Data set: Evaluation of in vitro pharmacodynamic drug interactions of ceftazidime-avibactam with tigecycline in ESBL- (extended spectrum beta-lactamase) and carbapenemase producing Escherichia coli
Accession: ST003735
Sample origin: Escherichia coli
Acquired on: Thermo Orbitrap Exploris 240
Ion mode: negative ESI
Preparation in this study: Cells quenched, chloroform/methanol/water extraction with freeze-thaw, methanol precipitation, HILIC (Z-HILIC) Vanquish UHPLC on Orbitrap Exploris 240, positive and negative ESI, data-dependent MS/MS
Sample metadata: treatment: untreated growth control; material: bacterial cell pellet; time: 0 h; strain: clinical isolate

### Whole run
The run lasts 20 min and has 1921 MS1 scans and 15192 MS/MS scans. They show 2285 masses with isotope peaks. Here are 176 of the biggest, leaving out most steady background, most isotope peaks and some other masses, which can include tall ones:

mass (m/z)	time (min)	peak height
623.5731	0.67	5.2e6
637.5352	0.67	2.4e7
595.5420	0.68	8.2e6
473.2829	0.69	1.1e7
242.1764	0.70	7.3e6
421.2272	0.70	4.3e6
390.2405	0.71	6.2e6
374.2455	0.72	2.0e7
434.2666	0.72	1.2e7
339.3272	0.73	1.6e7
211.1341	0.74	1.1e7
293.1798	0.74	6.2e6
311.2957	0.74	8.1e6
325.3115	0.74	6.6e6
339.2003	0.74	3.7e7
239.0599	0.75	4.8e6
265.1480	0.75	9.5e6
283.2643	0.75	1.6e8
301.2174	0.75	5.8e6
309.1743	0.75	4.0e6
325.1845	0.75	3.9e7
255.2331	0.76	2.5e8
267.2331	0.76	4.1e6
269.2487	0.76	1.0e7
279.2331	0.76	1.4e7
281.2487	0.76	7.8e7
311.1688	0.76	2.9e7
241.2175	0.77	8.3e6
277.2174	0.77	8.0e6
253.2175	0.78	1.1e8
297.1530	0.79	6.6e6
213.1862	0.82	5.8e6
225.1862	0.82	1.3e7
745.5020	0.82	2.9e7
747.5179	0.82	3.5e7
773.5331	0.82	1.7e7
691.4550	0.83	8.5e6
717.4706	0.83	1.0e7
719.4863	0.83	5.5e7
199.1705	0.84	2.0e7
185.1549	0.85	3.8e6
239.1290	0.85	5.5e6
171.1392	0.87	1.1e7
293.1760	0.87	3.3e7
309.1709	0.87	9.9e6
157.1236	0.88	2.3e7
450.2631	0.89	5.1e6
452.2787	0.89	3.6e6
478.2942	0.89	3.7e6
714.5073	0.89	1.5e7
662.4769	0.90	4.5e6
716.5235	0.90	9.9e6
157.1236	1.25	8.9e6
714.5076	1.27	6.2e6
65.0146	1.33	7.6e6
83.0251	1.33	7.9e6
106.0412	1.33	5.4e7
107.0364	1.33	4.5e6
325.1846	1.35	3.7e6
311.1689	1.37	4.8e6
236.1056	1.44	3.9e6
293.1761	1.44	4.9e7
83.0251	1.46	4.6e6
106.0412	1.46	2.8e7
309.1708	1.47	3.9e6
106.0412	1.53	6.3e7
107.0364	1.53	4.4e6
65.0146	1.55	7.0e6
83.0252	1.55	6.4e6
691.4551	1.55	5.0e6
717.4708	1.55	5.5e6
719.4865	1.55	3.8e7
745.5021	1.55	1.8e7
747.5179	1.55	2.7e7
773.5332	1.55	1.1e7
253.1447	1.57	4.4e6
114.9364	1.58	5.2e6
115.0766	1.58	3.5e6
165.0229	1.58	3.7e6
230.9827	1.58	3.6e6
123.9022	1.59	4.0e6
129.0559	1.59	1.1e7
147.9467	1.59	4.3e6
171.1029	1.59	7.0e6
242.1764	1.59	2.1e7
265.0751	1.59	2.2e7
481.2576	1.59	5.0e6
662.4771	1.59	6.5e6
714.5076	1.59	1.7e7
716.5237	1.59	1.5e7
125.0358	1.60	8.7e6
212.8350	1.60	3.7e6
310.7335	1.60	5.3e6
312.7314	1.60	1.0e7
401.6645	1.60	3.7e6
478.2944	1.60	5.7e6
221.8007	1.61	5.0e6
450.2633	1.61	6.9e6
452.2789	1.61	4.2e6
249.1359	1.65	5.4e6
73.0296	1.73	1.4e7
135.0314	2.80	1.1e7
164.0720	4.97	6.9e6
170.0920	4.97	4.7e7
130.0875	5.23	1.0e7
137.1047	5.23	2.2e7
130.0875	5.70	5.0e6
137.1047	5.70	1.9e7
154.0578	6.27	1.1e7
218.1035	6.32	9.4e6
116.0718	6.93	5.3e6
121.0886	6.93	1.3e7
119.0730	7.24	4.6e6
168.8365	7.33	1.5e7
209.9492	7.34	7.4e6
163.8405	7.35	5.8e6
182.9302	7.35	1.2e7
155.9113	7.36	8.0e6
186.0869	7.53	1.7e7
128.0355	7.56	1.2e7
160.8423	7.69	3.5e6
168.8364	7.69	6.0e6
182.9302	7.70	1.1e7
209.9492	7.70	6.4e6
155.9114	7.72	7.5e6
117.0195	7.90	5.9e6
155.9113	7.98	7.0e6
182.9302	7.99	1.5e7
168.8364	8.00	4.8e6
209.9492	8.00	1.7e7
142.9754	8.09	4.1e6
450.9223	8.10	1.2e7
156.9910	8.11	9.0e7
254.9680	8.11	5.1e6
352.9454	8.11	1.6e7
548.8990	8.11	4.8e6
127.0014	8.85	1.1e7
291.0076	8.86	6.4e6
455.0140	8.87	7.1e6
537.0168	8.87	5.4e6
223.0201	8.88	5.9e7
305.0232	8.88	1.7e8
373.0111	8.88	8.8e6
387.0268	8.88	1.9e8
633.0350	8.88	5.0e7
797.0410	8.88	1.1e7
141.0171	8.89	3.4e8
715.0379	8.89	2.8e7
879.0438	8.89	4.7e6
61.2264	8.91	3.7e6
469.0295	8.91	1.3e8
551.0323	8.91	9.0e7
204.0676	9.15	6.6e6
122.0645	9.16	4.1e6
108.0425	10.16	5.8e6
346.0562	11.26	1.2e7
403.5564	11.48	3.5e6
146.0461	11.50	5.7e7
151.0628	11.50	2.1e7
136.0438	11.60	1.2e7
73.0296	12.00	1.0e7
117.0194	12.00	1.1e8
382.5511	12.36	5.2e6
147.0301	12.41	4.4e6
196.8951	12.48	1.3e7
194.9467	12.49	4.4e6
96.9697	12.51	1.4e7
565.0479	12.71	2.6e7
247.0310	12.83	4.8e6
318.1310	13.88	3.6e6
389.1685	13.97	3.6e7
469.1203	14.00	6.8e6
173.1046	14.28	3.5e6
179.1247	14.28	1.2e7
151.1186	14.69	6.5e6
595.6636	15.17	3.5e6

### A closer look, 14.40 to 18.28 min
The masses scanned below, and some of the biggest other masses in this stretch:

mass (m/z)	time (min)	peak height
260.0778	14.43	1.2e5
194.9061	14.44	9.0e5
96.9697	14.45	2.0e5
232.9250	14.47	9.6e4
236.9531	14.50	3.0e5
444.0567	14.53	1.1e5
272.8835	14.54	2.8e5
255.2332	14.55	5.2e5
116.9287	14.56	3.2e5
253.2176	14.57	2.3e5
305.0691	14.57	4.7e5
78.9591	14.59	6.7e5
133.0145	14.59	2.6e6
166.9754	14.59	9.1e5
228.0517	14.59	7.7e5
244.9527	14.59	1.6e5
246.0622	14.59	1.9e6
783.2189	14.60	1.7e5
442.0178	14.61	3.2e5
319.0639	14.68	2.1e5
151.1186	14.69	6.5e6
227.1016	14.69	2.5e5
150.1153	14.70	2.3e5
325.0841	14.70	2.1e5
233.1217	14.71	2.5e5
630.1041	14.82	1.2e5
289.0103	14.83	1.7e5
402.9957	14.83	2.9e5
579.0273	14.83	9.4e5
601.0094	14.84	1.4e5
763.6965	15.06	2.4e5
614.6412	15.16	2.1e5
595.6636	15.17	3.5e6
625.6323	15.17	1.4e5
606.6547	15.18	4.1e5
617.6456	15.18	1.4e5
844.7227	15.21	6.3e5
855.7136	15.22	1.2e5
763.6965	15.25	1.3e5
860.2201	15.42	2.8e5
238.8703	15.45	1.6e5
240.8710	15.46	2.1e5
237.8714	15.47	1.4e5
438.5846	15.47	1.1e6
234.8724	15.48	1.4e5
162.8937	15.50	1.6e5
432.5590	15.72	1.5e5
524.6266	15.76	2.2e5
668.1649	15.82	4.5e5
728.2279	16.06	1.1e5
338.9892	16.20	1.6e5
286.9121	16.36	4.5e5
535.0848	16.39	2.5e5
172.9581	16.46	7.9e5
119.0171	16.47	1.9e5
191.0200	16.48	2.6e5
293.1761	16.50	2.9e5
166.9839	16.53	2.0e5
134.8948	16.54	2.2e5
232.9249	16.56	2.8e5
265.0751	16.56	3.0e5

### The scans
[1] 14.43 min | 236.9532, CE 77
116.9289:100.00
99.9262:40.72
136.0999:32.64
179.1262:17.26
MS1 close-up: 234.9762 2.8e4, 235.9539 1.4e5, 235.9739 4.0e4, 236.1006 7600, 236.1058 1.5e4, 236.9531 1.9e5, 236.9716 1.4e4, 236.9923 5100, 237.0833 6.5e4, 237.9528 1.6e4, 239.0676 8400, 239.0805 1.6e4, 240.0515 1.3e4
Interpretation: Reads as inorganic or metal-containing ion. This scan alone may not settle the call. Confidence 0.78.

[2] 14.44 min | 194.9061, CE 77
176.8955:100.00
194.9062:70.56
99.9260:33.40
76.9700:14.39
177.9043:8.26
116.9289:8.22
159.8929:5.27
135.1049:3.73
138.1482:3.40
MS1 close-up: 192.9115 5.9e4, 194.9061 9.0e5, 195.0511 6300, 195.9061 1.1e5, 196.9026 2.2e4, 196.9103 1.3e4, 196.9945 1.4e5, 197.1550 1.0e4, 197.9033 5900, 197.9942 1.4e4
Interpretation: Reads as inorganic or metal-containing ion. Confidence 0.80.

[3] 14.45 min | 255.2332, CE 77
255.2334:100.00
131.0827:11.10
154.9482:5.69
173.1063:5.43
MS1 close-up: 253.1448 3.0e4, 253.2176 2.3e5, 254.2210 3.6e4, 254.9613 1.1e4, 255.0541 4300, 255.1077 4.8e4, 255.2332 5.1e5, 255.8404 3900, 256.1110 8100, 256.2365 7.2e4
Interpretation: Best ion formula, uncertain: C16H31O2-.

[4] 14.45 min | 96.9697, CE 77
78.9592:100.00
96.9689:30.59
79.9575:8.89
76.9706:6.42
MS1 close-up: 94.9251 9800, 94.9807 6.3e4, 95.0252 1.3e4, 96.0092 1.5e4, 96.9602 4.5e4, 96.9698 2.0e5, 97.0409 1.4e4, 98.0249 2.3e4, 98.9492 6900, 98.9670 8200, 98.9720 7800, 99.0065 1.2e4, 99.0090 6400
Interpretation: Best ion formula, uncertain: CH2ClO3-. This scan alone may not settle the call. Confidence 0.89.
Annotated peaks:
- 78.9592: CClO2- (loss of H2O)
- 96.9689: CH2ClO3- precursor
Candidates for CH3ClO3 [M-H]-, with the chance of each:
- chloromethanetriol, OC(O)(O)Cl (0.21)
- something else (0.79)

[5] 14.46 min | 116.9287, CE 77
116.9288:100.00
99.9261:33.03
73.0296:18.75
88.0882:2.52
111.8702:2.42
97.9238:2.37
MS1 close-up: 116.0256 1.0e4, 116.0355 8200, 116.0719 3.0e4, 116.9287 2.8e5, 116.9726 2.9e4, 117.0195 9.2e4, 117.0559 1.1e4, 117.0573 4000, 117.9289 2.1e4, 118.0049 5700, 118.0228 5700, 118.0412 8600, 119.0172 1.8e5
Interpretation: Reads as inorganic or metal-containing ion. This scan alone may not settle the call. Confidence 0.78.

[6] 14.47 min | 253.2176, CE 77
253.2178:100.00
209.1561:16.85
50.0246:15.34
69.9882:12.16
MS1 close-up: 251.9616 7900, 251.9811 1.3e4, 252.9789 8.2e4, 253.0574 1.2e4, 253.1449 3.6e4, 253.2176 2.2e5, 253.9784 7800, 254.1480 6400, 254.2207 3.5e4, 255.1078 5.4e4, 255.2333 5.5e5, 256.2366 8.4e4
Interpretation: Ion formula C16H29O2-; adduct and structure open. This scan alone may not settle the call.

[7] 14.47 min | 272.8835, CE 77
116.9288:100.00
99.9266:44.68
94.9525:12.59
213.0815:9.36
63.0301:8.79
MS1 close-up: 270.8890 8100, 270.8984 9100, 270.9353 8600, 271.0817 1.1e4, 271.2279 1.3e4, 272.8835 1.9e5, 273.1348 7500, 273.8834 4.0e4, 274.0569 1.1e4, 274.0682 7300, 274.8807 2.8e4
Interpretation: Reads as inorganic or metal-containing ion. This scan alone may not settle the call. Confidence 0.78.

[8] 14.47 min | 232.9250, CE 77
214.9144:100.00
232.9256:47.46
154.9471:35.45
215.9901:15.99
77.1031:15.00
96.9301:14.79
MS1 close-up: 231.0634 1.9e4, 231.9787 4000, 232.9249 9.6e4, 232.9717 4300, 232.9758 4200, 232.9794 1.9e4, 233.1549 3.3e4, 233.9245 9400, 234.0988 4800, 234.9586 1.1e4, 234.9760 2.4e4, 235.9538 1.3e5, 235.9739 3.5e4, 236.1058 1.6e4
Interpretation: Reads as inorganic or metal-containing ion. Confidence 0.65.

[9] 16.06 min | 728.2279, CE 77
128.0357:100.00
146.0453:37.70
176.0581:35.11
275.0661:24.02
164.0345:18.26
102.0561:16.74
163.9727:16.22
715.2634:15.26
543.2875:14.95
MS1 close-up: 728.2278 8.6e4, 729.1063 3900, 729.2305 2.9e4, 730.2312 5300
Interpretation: C30H34N9O13-; most likely C30H35N9O13 as [M-H]-. No structure assigned. Confidence 0.95. Likely class: Carboxylic acids and derivatives.
Annotated peaks:
- 102.0561: C4H8NO2-
- 128.0357: C5H6NO3-
- 146.0453: C5H8NO4-
- 164.0345: C6H4N4O2-•
- 176.0581: C7H6N5O-
- 275.0661: C11H9N5O4-•

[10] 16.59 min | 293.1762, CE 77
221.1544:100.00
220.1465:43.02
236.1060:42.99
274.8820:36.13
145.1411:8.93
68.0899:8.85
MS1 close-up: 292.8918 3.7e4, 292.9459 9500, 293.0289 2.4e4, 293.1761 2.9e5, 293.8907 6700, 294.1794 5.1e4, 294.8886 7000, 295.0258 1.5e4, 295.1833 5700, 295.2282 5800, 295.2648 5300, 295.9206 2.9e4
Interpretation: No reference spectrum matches. Formula candidates: C17H25O4- 0.82.

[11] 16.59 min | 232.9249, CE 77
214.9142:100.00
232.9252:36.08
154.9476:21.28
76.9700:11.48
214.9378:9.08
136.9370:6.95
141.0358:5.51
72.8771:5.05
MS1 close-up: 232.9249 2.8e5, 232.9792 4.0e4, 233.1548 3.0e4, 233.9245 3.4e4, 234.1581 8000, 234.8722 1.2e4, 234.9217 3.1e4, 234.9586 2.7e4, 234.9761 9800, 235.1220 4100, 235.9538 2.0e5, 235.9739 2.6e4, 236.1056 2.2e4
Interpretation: Reads as inorganic or metal-containing ion. Confidence 0.80.

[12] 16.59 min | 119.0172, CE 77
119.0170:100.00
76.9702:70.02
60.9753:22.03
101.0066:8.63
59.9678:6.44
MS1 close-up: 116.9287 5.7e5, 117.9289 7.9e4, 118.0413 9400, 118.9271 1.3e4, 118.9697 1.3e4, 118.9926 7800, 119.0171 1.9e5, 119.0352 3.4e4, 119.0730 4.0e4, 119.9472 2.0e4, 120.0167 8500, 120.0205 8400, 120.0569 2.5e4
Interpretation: Best ion formula, uncertain: C4H7O2S-. Confidence 0.51. Likely class: Sulfonyls.
Annotated peaks:
- 60.9753: CHOS- (loss of C3H6O)
- 76.9702: CHO2S- (loss of C3H6)
- 101.0066: C4H5OS- (loss of H2O)
- 119.0170: C4H7O2S- precursor

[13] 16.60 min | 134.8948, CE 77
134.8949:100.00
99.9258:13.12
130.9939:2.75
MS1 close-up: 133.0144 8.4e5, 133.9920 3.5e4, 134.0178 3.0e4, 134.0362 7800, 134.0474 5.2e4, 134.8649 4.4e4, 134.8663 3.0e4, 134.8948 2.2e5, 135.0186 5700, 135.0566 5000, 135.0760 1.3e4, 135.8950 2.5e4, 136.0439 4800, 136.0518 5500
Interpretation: Reads as inorganic or metal-containing ion. This scan alone may not settle the call. Confidence 0.78.

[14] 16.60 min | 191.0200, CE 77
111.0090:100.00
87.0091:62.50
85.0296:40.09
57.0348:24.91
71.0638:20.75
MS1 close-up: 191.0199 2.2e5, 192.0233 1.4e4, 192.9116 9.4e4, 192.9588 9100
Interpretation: [M-H]- of C6H8O7; probably Citric acid, O=C(O)CC(O)(CC(=O)O)C(=O)O or a near isomer. Confidence 0.90.
Annotated peaks:
- 57.0348: C3H5O-
- 85.0296: C4H5O2-
- 87.0091: C3H3O3-
- 111.0090: C5H3O3- (loss of CH4O4)
Candidates for C6H8O7 [M-H]-, with the chance of each:
- Citric acid, O=C(O)CC(O)(CC(=O)O)C(=O)O (0.49)
- 2-(dioxiran-3-ylmethyl)-2-hydroxybutanedioic acid, O=C(O)CC(O)(CC1OO1)C(=O)O (0.06)
- Glucaro-1,4-lactone, O=C1OC(C(O)C(=O)O)C(O)C1O (0.04)
- something else (0.41)

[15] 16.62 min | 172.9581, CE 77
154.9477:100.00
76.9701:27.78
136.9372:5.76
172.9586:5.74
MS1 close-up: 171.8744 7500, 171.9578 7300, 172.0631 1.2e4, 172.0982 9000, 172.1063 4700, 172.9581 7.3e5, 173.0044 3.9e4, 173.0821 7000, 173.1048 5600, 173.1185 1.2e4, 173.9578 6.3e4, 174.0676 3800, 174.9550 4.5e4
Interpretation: Best ion formula, uncertain: C2H5O5S2-. This ion alone may not settle the call. Confidence 0.83.
Annotated peaks:
- 76.9701: CHO2S- (loss of CH4O3S)
- 136.9372: C2HO3S2- (loss of 2 H2O)
- 154.9477: C2H3O4S2- (loss of H2O)
- 172.9586: C2H5O5S2- precursor

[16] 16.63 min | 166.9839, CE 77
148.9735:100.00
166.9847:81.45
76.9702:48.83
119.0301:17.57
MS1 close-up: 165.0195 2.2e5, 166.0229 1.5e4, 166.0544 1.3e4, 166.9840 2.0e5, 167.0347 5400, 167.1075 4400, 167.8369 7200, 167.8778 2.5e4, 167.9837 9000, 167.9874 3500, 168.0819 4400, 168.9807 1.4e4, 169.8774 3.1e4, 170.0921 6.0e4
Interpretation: Best ion formula, uncertain: C4H7O3S2-. This scan alone may not settle the call. Confidence 0.83.
Annotated peaks:
- 76.9702: CHO2S- (loss of C3H6OS)
- 148.9735: C4H5O2S2- (loss of H2O)
- 166.9847: C4H7O3S2- precursor

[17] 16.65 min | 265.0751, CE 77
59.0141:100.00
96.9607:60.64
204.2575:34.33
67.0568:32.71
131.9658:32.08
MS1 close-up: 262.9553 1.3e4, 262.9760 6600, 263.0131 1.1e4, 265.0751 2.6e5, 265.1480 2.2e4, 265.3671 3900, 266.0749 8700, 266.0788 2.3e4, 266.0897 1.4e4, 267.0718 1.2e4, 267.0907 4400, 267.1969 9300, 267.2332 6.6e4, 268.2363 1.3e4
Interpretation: Best ion formula, uncertain: C10H17O6S-. Confidence 0.62.
Annotated peaks:
- 59.0141: C2H3O2-
- 96.9607: HO4S-

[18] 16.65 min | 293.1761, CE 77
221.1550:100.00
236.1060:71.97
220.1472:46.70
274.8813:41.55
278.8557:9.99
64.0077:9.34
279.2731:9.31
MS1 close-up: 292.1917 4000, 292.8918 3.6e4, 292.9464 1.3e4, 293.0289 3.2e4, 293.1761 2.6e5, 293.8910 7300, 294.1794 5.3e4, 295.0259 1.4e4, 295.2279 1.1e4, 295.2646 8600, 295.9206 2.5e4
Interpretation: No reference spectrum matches. Formula candidates: C17H25O4- 0.80.

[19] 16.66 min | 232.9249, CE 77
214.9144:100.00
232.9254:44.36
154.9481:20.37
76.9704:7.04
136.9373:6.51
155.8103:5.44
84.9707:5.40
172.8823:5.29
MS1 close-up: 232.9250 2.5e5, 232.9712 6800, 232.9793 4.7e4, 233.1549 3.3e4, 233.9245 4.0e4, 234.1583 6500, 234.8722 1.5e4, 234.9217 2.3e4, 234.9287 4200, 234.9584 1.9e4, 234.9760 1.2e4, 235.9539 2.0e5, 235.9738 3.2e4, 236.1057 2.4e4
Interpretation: Reads as inorganic or metal-containing ion. Confidence 0.80.

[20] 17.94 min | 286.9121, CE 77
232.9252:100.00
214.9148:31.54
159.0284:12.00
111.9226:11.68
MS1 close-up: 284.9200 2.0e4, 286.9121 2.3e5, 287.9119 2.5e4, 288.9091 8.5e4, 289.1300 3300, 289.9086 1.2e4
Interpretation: Reads as inorganic or metal-containing ion. This scan alone may not settle the call. Confidence 0.78.

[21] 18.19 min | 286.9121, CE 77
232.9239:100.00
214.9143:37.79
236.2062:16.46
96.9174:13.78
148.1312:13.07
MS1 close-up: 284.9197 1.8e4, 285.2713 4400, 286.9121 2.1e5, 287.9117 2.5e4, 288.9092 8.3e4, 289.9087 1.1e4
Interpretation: Reads as inorganic or metal-containing ion. Confidence 0.65.

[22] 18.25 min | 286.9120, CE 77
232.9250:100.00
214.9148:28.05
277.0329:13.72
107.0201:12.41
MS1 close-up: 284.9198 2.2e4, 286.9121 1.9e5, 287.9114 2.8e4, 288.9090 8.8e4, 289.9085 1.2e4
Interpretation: Reads as inorganic or metal-containing ion. Confidence 0.65.

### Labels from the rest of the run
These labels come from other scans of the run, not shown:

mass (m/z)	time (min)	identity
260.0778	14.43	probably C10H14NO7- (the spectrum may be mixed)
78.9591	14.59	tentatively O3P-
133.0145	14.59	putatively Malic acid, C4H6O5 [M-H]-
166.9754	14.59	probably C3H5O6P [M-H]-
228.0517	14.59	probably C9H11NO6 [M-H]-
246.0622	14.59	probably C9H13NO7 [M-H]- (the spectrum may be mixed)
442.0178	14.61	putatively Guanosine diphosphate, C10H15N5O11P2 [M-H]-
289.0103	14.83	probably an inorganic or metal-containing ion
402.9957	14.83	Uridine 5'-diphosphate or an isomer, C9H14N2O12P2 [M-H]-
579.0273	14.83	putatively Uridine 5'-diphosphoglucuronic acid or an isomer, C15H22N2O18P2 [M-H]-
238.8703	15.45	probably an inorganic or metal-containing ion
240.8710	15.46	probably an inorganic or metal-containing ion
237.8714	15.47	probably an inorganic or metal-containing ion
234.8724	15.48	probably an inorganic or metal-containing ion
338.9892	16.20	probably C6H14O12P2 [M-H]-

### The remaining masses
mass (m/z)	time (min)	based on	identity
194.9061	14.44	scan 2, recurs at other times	probably an inorganic or metal-containing ion (perhaps background, or a peak's tail)
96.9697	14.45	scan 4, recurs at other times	tentatively CH2ClO3- (perhaps background, or a peak's tail)
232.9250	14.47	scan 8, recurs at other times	probably an inorganic or metal-containing ion (perhaps background, or a peak's tail)
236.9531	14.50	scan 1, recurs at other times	probably an inorganic or metal-containing ion (perhaps background, or a peak's tail)
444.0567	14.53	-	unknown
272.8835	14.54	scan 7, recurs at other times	probably an inorganic or metal-containing ion (perhaps background, or a peak's tail)
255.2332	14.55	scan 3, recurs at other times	tentatively C16H31O2- (perhaps background, or a peak's tail)
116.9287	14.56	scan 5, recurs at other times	probably an inorganic or metal-containing ion (perhaps background, or a peak's tail)
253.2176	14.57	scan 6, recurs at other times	probably C16H29O2- (perhaps background, or a peak's tail)
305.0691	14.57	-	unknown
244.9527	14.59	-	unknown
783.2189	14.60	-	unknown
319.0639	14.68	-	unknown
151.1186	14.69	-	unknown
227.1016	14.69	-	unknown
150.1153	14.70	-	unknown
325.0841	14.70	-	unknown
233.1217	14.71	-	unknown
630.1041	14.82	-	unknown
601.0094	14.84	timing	probably [M+Na-2H]- of the molecule that gives 579.0273 (putatively Uridine 5'-diphosphoglucuronic acid or an isomer)
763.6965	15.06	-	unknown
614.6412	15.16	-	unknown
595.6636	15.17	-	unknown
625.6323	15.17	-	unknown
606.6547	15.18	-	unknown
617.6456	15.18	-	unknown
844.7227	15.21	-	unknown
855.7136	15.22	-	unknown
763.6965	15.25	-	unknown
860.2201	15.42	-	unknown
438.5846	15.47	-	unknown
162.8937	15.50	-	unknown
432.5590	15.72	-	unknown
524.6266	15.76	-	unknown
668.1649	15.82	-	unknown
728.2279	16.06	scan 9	probably C30H35N9O13 [M-H]-
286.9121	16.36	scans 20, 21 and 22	probably an inorganic or metal-containing ion
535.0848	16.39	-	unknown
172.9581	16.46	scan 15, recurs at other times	tentatively C2H5O5S2- (perhaps background, or a peak's tail)
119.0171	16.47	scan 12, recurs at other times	tentatively C4H7O2S- (perhaps background, or a peak's tail)
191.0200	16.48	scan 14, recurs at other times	likely Citric acid or an isomer, C6H8O7 [M-H]- (perhaps background, or a peak's tail)
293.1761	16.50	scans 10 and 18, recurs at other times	unknown (perhaps background, or a peak's tail)
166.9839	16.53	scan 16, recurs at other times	tentatively C4H7O3S2- (perhaps background, or a peak's tail)
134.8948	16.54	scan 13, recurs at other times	probably an inorganic or metal-containing ion (perhaps background, or a peak's tail)
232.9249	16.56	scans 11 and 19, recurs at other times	probably an inorganic or metal-containing ion (perhaps background, or a peak's tail)
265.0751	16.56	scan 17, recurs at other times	tentatively C10H17O6S- (perhaps background, or a peak's tail)

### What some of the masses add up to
- At 14.83 min, 2 masses probably come from one molecule, putatively Uridine 5'-diphosphoglucuronic acid or an isomer (C15H22N2O18P2): 579.0273 [M-H]- and 601.0094 [M+Na-2H]-.